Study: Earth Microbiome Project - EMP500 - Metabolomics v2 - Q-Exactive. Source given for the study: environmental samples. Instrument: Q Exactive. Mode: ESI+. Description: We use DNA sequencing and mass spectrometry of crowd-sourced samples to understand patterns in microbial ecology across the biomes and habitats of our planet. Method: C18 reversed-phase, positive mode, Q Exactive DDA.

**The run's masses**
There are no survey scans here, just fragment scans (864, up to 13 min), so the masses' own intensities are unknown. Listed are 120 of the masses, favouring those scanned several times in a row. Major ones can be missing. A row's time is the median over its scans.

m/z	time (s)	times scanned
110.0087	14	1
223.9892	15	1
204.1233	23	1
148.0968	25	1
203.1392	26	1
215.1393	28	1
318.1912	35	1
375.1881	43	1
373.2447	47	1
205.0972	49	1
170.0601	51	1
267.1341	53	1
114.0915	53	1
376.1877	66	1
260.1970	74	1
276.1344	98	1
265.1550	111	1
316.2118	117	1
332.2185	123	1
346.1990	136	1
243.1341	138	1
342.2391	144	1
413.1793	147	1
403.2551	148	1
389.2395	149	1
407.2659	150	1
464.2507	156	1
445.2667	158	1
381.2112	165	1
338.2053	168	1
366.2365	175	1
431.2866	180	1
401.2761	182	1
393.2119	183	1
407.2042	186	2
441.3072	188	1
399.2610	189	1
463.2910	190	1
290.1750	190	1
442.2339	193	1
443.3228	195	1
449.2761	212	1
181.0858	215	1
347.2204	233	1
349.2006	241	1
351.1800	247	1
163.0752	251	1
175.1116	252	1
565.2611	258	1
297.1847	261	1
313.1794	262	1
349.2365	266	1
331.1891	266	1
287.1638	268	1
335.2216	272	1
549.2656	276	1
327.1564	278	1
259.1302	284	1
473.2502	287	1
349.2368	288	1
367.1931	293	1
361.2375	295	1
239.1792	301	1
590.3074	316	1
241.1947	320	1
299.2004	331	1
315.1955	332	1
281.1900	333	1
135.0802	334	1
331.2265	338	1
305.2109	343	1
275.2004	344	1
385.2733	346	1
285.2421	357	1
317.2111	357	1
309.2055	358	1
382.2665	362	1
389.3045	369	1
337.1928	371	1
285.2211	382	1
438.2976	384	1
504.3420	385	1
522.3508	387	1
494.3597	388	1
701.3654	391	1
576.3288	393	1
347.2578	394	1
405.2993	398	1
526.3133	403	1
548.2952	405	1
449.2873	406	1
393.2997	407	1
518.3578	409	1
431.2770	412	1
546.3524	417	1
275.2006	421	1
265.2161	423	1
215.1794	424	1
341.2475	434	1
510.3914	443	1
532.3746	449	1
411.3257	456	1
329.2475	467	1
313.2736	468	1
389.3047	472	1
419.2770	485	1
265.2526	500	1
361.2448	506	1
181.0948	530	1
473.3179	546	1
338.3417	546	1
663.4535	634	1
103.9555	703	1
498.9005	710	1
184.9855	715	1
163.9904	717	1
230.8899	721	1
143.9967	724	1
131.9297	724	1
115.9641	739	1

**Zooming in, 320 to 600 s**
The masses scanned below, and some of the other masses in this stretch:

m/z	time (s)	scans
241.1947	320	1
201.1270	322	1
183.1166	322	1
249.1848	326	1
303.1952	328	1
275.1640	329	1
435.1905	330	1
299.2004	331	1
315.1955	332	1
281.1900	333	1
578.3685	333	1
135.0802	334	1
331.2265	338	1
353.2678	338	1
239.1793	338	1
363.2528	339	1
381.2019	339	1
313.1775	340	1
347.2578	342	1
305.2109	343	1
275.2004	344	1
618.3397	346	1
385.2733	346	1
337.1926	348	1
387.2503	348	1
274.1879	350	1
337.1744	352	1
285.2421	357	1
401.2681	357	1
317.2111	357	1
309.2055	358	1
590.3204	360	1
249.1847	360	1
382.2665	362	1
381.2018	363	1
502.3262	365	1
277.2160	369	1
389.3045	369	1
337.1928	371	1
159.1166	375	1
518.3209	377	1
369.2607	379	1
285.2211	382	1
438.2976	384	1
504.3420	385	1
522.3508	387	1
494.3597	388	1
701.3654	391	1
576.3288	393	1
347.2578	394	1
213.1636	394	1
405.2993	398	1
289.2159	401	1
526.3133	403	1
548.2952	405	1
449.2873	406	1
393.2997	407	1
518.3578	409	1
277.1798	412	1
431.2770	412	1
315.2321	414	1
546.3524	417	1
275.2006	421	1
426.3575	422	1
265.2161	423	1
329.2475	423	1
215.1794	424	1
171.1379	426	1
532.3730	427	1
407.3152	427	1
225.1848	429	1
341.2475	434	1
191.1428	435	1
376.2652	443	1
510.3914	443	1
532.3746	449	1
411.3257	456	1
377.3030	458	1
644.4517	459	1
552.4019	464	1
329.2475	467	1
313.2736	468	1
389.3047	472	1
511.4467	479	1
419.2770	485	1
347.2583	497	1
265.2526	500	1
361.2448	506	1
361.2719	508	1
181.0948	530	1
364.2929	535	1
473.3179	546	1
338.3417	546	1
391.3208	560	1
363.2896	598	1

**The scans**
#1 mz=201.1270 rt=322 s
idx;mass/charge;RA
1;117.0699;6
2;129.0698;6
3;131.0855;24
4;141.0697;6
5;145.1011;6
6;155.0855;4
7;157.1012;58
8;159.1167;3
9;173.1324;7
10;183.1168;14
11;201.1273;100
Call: Composition C14H17O+; not identified further.
Peak formulas, by exact mass: 117.0699 C9H9+ loss of C5H8O; 129.0698 C10H9+ loss of C4H8O; 131.0855 C10H11+ loss of C4H6O; 141.0697 C11H9+ loss of C3H8O; 145.1011 C11H13+ loss of C3H4O; 155.0855 C12H11+ loss of C2H6O; 157.1012 C12H13+ loss of C2H4O; 159.1167 C12H15+ loss of C2H2O; 173.1324 C13H17+ loss of CO; 183.1168 C14H15+ loss of H2O; 201.1273 C14H17O+ precursor

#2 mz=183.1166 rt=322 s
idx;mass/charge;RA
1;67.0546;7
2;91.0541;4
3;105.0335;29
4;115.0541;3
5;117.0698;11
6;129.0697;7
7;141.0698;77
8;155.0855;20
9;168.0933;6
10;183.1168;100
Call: Composition C14H15+; not identified further.
Peak formulas, by exact mass: 67.0546 C5H7+; 91.0541 C7H7+ loss of C7H8; 115.0541 C9H7+ loss of C5H8; 117.0698 C9H9+ loss of C5H6; 129.0697 C10H9+ loss of C4H6; 141.0698 C11H9+ loss of C3H6; 155.0855 C12H11+ loss of C2H4; 183.1168 C14H15+ precursor

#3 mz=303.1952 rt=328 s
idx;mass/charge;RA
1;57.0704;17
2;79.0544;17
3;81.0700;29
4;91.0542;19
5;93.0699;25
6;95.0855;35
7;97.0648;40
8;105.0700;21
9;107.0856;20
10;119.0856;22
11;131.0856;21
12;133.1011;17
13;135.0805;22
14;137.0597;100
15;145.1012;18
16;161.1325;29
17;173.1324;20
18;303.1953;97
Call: C19H27O3+; most likely C19H26O3 as [M+H]+. No structure assigned. Class: Steroids and steroid derivatives.
Peak formulas, by exact mass: 57.0704 C4H9+; 79.0544 C6H7+; 81.0700 C6H9+; 91.0542 C7H7+; 93.0699 C7H9+; 95.0855 C7H11+; 97.0648 C6H9O+; 105.0700 C8H9+; 107.0856 C8H11+; 119.0856 C9H11+; 131.0856 C10H11+; 133.1011 C10H13+; 135.0805 C9H11O+; 137.0597 C8H9O2+; 145.1012 C11H13+; 161.1325 C12H17+; 173.1324 C13H17+; 303.1953 C19H27O3+ precursor

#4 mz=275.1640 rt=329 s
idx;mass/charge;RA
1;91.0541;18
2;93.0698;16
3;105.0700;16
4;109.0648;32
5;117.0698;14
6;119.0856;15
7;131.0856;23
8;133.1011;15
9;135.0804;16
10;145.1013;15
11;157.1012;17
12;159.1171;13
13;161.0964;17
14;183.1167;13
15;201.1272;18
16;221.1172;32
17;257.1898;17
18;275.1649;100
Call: Composition C17H23O3+; not identified further.
Peak formulas, by exact mass: 91.0541 C7H7+; 93.0698 C7H9+; 105.0700 C8H9+; 109.0648 C7H9O+; 117.0698 C9H9+; 119.0856 C9H11+; 131.0856 C10H11+; 133.1011 C10H13+; 135.0804 C9H11O+; 145.1013 C11H13+; 157.1012 C12H13+; 159.1171 C12H15+; 161.0964 C11H13O+; 183.1167 C14H15+ loss of C3H8O3; 201.1272 C14H17O+ loss of C3H6O2; 221.1172 C13H17O3+ loss of C4H6; 275.1649 C17H23O3+ precursor

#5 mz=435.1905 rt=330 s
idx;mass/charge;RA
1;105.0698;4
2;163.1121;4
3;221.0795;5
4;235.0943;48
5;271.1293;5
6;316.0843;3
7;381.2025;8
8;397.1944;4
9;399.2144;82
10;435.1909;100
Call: Neutral losses: HCl to 399.2144. Fragments with one fitting formula: 105.0698 C8H9+.

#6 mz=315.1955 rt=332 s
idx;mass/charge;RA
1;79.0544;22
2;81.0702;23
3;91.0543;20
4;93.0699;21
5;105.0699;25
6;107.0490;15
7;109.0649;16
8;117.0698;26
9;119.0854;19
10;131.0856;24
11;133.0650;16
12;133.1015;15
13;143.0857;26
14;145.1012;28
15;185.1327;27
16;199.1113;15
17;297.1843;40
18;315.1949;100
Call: Level 3: related to the [M+H-H2O]+ ion of PGB1, CCCCCC(O)C=CC1=C(CCCCCCC(=O)O)C(=O)CC1, with -H4 (-4.0313 Da). 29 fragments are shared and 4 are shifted. That gives C20H27O3+. The link is tentative.
Peak formulas, by exact mass: 79.0544 C6H7+; 81.0702 C6H9+; 91.0543 C7H7+; 93.0699 C7H9+; 105.0699 C8H9+; 117.0698 C9H9+; 119.0854 C9H11+; 131.0856 C10H11+; 133.1015 C10H13+; 143.0857 C11H11+; 145.1012 C11H13+; 185.1327 C14H17+; 199.1113 C14H15O+; 297.1843 C20H25O2+ loss of H2O; 315.1949 C20H27O3+ precursor

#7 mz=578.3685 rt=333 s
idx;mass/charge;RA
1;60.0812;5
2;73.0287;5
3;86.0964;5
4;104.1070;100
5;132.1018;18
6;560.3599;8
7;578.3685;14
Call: Ion formula probably C32H52NO8+.
Peak formulas, by exact mass: 60.0812 C3H10N+; 73.0287 C3H5O2+; 86.0964 C5H12N+; 104.1070 C5H14NO+; 132.1018 C6H14NO2+; 560.3599 C32H50NO7+ loss of H2O; 578.3685 C32H52NO8+ precursor

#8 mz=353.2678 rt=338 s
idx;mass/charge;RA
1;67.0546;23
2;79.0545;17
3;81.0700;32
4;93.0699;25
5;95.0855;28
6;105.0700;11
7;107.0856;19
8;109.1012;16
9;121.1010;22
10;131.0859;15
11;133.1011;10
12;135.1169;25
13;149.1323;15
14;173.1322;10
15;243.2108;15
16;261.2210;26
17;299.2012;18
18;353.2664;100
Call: MG 18:3, C21H36O4, [M+H]+ (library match).
Peak formulas, by exact mass: 67.0546 C5H7+; 79.0545 C6H7+; 81.0700 C6H9+; 93.0699 C7H9+; 95.0855 C7H11+; 105.0700 C8H9+; 107.0856 C8H11+; 109.1012 C8H13+; 121.1010 C9H13+; 131.0859 C10H11+; 133.1011 C10H13+; 135.1169 C10H15+; 149.1323 C11H17+; 173.1322 C13H17+; 243.2108 C18H27+; 261.2210 C18H29O+ loss of C3H8O3; 353.2664 C21H37O4+ precursor

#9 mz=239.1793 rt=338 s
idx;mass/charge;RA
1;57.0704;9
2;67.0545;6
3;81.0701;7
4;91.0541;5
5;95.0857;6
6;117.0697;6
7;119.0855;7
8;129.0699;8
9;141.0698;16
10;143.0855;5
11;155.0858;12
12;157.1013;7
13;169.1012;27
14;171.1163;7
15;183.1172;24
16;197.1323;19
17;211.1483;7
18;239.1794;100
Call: Composition C18H23+; not identified further.
Peak formulas, by exact mass: 57.0704 C4H9+; 67.0545 C5H7+; 81.0701 C6H9+; 91.0541 C7H7+; 95.0857 C7H11+; 117.0697 C9H9+; 119.0855 C9H11+; 129.0699 C10H9+; 141.0698 C11H9+ loss of C7H14; 143.0855 C11H11+ loss of C7H12; 155.0858 C12H11+ loss of C6H12; 157.1013 C12H13+ loss of C6H10; 169.1012 C13H13+ loss of C5H10; 171.1163 C13H15+ loss of C5H8; 183.1172 C14H15+ loss of C4H8; 197.1323 C15H17+ loss of C3H6; 211.1483 C16H19+ loss of C2H4; 239.1794 C18H23+ precursor

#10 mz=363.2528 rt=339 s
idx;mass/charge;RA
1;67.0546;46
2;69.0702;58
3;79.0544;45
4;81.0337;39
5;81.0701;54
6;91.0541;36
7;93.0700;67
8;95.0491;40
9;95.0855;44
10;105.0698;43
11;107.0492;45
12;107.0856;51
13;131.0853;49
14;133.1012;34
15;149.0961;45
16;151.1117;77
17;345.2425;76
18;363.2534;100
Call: Level 3: related to the [M+H-H2O]+ ion of FA 18:4+1O, CCC=CCC1C(=O)C=CC1CCCCCCCC(=O)O, with +C4H8O2 (+88.0524 Da). 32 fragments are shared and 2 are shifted. Ion formula C22H35O4+. The link is tentative.
Peak formulas, by exact mass: 79.0544 C6H7+; 81.0701 C6H9+; 91.0541 C7H7+; 93.0700 C7H9+; 95.0491 C6H7O+; 95.0855 C7H11+; 105.0698 C8H9+; 107.0492 C7H7O+; 107.0856 C8H11+; 131.0853 C10H11+; 133.1012 C10H13+; 149.0961 C10H13O+; 151.1117 C10H15O+; 345.2425 C22H33O3+ loss of H2O; 363.2534 C22H35O4+ precursor

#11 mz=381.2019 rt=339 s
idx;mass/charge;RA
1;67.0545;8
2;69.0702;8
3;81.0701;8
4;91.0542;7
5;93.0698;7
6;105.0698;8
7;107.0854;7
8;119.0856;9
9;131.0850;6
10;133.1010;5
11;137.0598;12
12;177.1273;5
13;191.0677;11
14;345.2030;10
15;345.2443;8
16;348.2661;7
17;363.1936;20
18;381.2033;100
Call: Ion formula probably C22H30NaO4+.
Peak formulas, by exact mass: 67.0545 C5H7+; 69.0702 C5H9+; 81.0701 C6H9+; 91.0542 C7H7+; 93.0698 C7H9+; 105.0698 C8H9+; 107.0854 C8H11+; 119.0856 C9H11+; 131.0850 C10H11+; 133.1010 C10H13+; 137.0598 C8H9O2+; 177.1273 C12H17O+; 191.0677 C9H12NaO3+; 363.1936 C22H28NaO3+ loss of H2O; 381.2033 C22H30NaO4+ precursor

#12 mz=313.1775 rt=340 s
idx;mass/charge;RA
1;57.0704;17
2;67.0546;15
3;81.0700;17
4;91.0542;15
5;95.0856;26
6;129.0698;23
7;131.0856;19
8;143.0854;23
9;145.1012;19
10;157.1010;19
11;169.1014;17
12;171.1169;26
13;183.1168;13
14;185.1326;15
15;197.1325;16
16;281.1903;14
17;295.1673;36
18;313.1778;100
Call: Composition C18H26NaO3+; not identified further. Another ion of the same compound would help confirm this.
Peak formulas, by exact mass: 57.0704 C4H9+; 67.0546 C5H7+; 81.0700 C6H9+; 91.0542 C7H7+; 95.0856 C7H11+; 129.0698 C10H9+; 131.0856 C10H11+; 143.0854 C11H11+; 145.1012 C11H13+; 157.1010 C12H13+; 169.1014 C13H13+; 171.1169 C13H15+; 183.1168 C14H15+; 185.1326 C14H17+; 197.1325 C15H17+; 295.1673 C18H24NaO2+ loss of H2O; 313.1778 C18H26NaO3+ precursor

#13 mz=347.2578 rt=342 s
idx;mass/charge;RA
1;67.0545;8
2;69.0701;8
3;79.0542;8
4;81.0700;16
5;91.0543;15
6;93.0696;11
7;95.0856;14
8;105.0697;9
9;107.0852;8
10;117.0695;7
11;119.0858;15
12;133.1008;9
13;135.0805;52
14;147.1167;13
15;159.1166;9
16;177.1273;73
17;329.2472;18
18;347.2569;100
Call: Composition C22H35O3+; not identified further.
Peak formulas, by exact mass: 67.0545 C5H7+; 69.0701 C5H9+; 79.0542 C6H7+; 81.0700 C6H9+; 91.0543 C7H7+; 93.0696 C7H9+; 95.0856 C7H11+; 105.0697 C8H9+; 107.0852 C8H11+; 117.0695 C9H9+; 119.0858 C9H11+; 133.1008 C10H13+; 135.0805 C9H11O+; 147.1167 C11H15+; 159.1166 C12H15+; 177.1273 C12H17O+; 329.2472 C22H33O2+ loss of H2O; 347.2569 C22H35O3+ precursor

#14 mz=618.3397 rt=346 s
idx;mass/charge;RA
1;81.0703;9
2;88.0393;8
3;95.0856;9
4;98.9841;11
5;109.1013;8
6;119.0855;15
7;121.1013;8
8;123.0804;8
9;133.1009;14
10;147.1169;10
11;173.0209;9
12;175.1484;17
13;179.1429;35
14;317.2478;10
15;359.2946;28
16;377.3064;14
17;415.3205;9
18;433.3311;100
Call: PS 24:3, C30H52NO10P, [M+H]+; phosphatidylserine by its class-specific fragments.
Peak formulas, by exact mass: 81.0703 C6H9+; 88.0393 C3H6NO2+; 95.0856 C7H11+; 98.9841 H4O4P+; 109.1013 C8H13+; 119.0855 C9H11+; 121.1013 C9H13+; 123.0804 C8H11O+; 133.1009 C10H13+; 147.1169 C11H15+; 173.0209 C3H10O6P+; 175.1484 C13H19+; 179.1429 C12H19O+; 317.2478 C21H33O2+; 359.2946 C24H39O2+; 377.3064 C24H41O3+; 415.3205 C27H43O3+; 433.3311 C27H45O4+

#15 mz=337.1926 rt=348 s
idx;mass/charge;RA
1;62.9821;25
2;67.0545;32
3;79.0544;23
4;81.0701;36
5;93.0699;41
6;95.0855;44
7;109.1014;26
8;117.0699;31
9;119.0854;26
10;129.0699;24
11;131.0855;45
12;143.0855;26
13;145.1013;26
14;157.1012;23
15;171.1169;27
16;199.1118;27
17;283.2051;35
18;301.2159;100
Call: Neutral losses: HCl to 301.2159. Fragments with one fitting formula: 171.1169 C13H15+, 157.1012 C12H13+, 145.1013 C11H13+, 143.0855 C11H11+, 131.0855 C10H11+, 129.0699 C10H9+, 119.0854 C9H11+, 117.0699 C9H9+, 109.1014 C8H13+, 95.0855 C7H11+, 93.0699 C7H9+, 81.0701 C6H9+, 79.0544 C6H7+, 67.0545 C5H7+. Ranked ion formulas (unconfirmed): C20H30ClO2+, score 0.30.

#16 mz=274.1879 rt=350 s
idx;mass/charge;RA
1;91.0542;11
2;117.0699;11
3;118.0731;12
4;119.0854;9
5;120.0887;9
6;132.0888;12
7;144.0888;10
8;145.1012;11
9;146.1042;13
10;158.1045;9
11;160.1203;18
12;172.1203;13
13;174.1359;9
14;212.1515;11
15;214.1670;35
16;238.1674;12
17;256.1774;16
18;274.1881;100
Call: Composition C18H25O2+; not identified further. The selected precursor is its M+1 isotope peak.

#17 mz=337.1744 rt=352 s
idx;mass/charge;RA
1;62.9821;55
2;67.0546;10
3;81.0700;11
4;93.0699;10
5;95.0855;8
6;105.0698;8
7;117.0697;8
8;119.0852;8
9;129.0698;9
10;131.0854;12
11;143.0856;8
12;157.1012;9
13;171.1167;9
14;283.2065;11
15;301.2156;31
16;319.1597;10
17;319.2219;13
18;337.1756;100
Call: Fragments with one fitting formula: 171.1167 C13H15+, 157.1012 C12H13+, 143.0856 C11H11+, 131.0854 C10H11+, 129.0698 C10H9+, 119.0852 C9H11+, 117.0697 C9H9+, 105.0698 C8H9+, 95.0855 C7H11+, 93.0699 C7H9+, 81.0700 C6H9+, 67.0546 C5H7+.

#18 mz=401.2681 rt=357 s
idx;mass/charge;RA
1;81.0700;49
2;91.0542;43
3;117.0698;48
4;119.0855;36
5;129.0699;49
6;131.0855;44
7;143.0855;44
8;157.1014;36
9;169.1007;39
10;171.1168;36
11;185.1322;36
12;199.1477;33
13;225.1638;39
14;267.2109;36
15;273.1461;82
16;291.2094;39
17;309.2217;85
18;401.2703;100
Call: Tentatively the lipid MG 22:6;O (C25H38O5, [M+H-H2O]+).
Peak formulas, by exact mass: 81.0700 C6H9+; 91.0542 C7H7+; 117.0698 C9H9+; 119.0855 C9H11+; 129.0699 C10H9+; 131.0855 C10H11+; 143.0855 C11H11+; 157.1014 C12H13+; 169.1007 C13H13+; 171.1168 C13H15+; 185.1322 C14H17+; 199.1477 C15H19+; 225.1638 C17H21+; 267.2109 C20H27+; 309.2217 C22H29O+ loss of C3H8O3; 401.2703 C25H37O4+ precursor

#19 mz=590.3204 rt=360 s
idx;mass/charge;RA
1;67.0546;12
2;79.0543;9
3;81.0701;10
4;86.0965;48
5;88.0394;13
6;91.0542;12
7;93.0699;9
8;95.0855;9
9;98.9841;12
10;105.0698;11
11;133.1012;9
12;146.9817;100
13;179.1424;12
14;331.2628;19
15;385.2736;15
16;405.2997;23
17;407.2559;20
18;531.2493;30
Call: Tentatively the lipid LPC 22:6 (C30H50NO7P, [M+Na]+).
Peak formulas, by exact mass: 67.0546 C5H7+; 79.0543 C6H7+; 81.0701 C6H9+; 86.0965 C5H12N+; 88.0394 C3H6NO2+; 91.0542 C7H7+; 93.0699 C7H9+; 95.0855 C7H11+; 105.0698 C8H9+; 133.1012 C10H13+; 146.9817 C2H5NaO4P+; 179.1424 C12H19O+; 331.2628 C22H35O2+; 385.2736 C25H37O3+; 405.2997 C25H41O4+; 531.2493 C27H41NaO7P+ loss of C3H9N

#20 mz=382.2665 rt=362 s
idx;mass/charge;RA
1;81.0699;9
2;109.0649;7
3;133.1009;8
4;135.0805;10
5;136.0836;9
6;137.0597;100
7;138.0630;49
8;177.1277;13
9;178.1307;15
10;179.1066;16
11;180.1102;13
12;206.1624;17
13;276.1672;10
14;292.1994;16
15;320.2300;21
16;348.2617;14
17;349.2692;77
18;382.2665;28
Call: Fragments with one fitting formula: 135.0805 C9H11O+, 133.1009 C10H13+, 109.0649 C7H9O+, 81.0699 C6H9+.

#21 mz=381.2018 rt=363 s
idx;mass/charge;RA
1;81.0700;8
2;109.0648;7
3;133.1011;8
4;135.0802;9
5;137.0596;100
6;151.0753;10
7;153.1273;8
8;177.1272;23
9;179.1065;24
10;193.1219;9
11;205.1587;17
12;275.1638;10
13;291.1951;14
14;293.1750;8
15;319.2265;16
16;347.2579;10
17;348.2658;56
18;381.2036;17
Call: Ion formula probably C19H29N2O6+. This scan alone may not settle the call.
Peak formulas, by exact mass: 81.0700 C6H9+; 109.0648 C7H9O+; 133.1011 C10H13+; 135.0802 C9H11O+; 137.0596 C8H9O2+; 151.0753 C9H11O2+; 153.1273 C10H17O+; 177.1272 C12H17O+; 179.1065 C11H15O2+; 193.1219 C12H17O2+; 205.1587 C14H21O+; 275.1638 C17H23O3+; 291.1951 C18H27O3+ loss of CH2N2O3; 293.1750 C17H25O4+ loss of C2H4N2O2; 381.2036 C19H29N2O6+ precursor

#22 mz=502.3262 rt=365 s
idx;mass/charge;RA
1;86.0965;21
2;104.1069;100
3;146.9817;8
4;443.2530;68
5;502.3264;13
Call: C24H50NNaO6P+; most likely C24H50NO6P as [M+Na]+. No structure assigned. Class: Glycerophospholipids.
Peak formulas, by exact mass: 86.0965 C5H12N+; 104.1069 C5H14NO+; 146.9817 C2H5NaO4P+; 443.2530 C21H41NaO6P+ loss of C3H9N; 502.3264 C24H50NNaO6P+ precursor

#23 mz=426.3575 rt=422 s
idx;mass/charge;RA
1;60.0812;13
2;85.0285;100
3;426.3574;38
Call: Composition C25H48NO4+; not identified further. Class: Fatty Acyls.
Peak formulas, by exact mass: 60.0812 C3H10N+; 85.0285 C4H5O2+; 426.3574 C25H48NO4+ precursor

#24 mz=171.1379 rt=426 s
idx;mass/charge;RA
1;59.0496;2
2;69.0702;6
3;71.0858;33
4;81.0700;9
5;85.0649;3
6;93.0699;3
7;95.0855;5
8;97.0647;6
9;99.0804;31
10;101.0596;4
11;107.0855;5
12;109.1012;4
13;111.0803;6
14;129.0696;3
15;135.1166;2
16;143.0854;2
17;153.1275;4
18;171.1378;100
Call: C10H19O2+; most likely C10H18O2 as [M+H]+. No structure assigned.
Peak formulas, by exact mass: 59.0496 C3H7O+; 69.0702 C5H9+; 71.0858 C5H11+; 81.0700 C6H9+ loss of C4H10O2; 85.0649 C5H9O+ loss of C5H10O; 93.0699 C7H9+; 95.0855 C7H11+ loss of C3H8O2; 97.0647 C6H9O+ loss of C4H10O; 99.0804 C6H11O+ loss of C4H8O; 101.0596 C5H9O2+ loss of C5H10; 107.0855 C8H11+; 109.1012 C8H13+ loss of C2H6O2; 111.0803 C7H11O+ loss of C3H8O; 135.1166 C10H15+ loss of 2 H2O; 153.1275 C10H17O+ loss of H2O; 171.1378 C10H19O2+ precursor

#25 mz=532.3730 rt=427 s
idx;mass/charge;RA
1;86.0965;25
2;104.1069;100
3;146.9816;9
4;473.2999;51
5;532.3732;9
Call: C26H56NO6P, seen as [M+Na]+: LPC O-18:0. Belongs to ether lysophosphatidylcholine.
Peak formulas, by exact mass: 86.0965 C5H12N+; 104.1069 C5H14NO+; 146.9816 C2H5NaO4P+; 473.2999 C23H47NaO6P+ loss of C3H9N; 532.3732 C26H56NNaO6P+ precursor

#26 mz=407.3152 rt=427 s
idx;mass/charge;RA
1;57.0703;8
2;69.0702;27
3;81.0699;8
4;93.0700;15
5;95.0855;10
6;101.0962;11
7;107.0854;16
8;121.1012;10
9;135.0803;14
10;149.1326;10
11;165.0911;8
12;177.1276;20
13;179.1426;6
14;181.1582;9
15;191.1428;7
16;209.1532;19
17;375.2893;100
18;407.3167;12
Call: Composition C25H43O4+; not identified further.
Peak formulas, by exact mass: 57.0703 C4H9+; 69.0702 C5H9+; 81.0699 C6H9+; 93.0700 C7H9+; 95.0855 C7H11+; 101.0962 C6H13O+; 107.0854 C8H11+; 121.1012 C9H13+; 135.0803 C9H11O+; 149.1326 C11H17+; 165.0911 C10H13O2+; 177.1276 C12H17O+; 179.1426 C12H19O+; 181.1582 C12H21O+; 191.1428 C13H19O+; 209.1532 C13H21O2+; 375.2893 C24H39O3+ loss of CH4O; 407.3167 C25H43O4+ precursor

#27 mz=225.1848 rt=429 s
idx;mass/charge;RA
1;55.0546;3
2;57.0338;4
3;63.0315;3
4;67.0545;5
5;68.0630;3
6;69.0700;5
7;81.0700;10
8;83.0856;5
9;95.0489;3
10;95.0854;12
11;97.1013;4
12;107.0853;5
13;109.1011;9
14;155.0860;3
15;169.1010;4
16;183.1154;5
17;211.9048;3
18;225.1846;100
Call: Composition C14H25O2+; not identified further.
Peak formulas, by exact mass: 55.0546 C4H7+; 57.0338 C3H5O+; 67.0545 C5H7+; 69.0700 C5H9+; 81.0700 C6H9+; 83.0856 C6H11+; 95.0489 C6H7O+; 95.0854 C7H11+; 97.1013 C7H13+; 107.0853 C8H11+; 109.1011 C8H13+; 225.1846 C14H25O2+ precursor

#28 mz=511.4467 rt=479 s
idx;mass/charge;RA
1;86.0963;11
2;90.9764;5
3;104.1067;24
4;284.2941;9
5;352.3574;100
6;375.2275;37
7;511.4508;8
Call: Ion formula probably C30H59N2O4+.
Peak formulas, by exact mass: 86.0963 C5H12N+; 104.1067 C5H14NO+; 284.2941 C18H38NO+; 352.3574 C23H46NO+; 511.4508 C30H59N2O4+ precursor

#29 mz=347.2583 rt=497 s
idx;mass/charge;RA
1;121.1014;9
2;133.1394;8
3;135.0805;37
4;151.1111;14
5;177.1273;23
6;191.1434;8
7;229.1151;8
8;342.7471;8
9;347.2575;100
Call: Ion formula probably C22H35O3+.
Peak formulas, by exact mass: 121.1014 C9H13+; 135.0805 C9H11O+; 151.1111 C10H15O+; 177.1273 C12H17O+; 191.1434 C13H19O+; 347.2575 C22H35O3+ precursor

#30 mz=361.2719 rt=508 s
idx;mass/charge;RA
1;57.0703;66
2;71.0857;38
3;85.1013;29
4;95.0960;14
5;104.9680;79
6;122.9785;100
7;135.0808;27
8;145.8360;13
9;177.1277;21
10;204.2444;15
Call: Fragments with one fitting formula: 135.0808 C9H11O+, 85.1013 C6H13+, 71.0857 C5H11+, 57.0703 C4H9+.

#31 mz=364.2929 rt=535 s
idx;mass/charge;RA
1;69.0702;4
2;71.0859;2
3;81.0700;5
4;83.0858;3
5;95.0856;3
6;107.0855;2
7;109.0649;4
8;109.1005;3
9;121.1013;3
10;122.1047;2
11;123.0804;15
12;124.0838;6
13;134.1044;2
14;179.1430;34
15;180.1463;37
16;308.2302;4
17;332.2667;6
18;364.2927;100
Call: Ion formula probably C23H39O3+. The selected precursor is its M+1 isotope peak.

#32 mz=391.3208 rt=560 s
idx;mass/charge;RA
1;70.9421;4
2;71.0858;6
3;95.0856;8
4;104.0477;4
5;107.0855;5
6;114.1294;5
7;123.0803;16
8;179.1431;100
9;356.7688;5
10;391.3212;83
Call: Ion formula probably C25H43O3+.
Peak formulas, by exact mass: 71.0858 C5H11+; 95.0856 C7H11+; 107.0855 C8H11+; 123.0803 C8H11O+; 179.1431 C12H19O+; 391.3212 C25H43O3+ precursor

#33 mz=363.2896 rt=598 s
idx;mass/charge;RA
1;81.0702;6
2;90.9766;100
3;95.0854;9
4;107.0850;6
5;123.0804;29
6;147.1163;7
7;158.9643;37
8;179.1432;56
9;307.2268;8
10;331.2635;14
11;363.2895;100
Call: Neutral losses: CH4O to 331.2635. Fragments with one fitting formula: 147.1163 C11H15+, 123.0804 C8H11O+, 107.0850 C8H11+, 95.0854 C7H11+, 81.0702 C6H9+.

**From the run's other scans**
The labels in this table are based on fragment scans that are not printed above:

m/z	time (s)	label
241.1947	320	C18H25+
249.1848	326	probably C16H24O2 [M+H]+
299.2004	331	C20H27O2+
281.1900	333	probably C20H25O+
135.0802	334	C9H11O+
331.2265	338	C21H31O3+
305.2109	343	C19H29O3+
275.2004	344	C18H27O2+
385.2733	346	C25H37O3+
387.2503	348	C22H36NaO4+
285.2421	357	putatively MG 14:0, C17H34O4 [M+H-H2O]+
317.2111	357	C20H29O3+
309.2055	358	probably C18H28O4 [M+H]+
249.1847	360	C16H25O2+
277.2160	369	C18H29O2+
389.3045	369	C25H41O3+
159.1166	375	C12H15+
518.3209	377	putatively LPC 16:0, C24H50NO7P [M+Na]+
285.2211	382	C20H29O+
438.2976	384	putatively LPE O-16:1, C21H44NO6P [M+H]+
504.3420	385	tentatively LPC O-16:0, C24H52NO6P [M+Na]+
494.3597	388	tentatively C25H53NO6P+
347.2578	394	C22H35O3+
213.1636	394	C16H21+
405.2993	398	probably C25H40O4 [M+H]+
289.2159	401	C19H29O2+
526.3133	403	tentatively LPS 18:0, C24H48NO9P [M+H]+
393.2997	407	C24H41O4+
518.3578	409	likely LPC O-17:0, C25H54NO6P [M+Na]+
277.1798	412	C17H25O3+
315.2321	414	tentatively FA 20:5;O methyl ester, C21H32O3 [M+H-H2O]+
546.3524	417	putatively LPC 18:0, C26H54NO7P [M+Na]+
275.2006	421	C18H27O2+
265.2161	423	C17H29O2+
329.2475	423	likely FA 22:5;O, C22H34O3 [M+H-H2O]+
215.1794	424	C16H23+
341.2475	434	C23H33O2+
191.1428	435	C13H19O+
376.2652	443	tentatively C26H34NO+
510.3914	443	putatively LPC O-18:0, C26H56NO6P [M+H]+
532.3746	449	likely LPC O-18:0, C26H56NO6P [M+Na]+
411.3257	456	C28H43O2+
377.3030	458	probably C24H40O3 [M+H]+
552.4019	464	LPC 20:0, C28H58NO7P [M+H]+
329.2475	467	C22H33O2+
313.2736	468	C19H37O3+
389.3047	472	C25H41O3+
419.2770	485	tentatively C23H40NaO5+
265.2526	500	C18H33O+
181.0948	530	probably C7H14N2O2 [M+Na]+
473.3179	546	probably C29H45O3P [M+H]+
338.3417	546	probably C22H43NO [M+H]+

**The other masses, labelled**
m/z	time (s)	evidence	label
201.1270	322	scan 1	C14H17O+
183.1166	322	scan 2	C14H15+
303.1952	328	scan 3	probably C19H26O3 [M+H]+
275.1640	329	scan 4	C17H23O3+
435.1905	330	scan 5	unassigned
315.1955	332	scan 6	C20H27O3+
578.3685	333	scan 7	tentatively C32H52NO8+
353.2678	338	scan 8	putatively MG 18:3, C21H36O4 [M+H]+
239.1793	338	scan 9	C18H23+
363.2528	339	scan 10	C22H35O4+
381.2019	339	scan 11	tentatively C22H30NaO4+
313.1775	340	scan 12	probably C18H26NaO3+
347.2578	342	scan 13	C22H35O3+
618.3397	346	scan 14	PS 24:3, C30H52NO10P [M+H]+
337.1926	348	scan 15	unassigned
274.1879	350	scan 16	perhaps an isotope peak of C18H25O2+
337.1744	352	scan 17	unassigned
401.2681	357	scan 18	tentatively MG 22:6;O, C25H38O5 [M+H-H2O]+
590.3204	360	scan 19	tentatively LPC 22:6, C30H50NO7P [M+Na]+
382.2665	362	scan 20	unassigned
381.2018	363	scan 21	tentatively C19H29N2O6+
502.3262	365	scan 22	probably C24H50NO6P [M+Na]+
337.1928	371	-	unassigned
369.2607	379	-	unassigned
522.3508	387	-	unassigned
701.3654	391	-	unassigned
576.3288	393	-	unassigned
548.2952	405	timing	probably [M+Na]+ of the molecule that gives 526.3133 (tentatively LPS 18:0)
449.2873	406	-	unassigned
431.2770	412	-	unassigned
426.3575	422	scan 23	C25H48NO4+
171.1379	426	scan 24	probably C10H18O2 [M+H]+
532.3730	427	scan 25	putatively LPC O-18:0, C26H56NO6P [M+Na]+
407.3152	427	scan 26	C25H43O4+
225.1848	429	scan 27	C14H25O2+
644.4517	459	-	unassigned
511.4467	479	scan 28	tentatively C30H59N2O4+
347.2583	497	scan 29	tentatively C22H35O3+
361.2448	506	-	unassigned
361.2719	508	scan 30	unassigned
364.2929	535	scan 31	perhaps an isotope peak of C23H39O3+
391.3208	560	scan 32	tentatively C25H43O3+
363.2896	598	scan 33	unassigned

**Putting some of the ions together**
- At 403 s, 2 masses probably come from one molecule, tentatively LPS 18:0 (C24H48NO9P): 526.3133 [M+H]+ and 548.2952 [M+Na]+.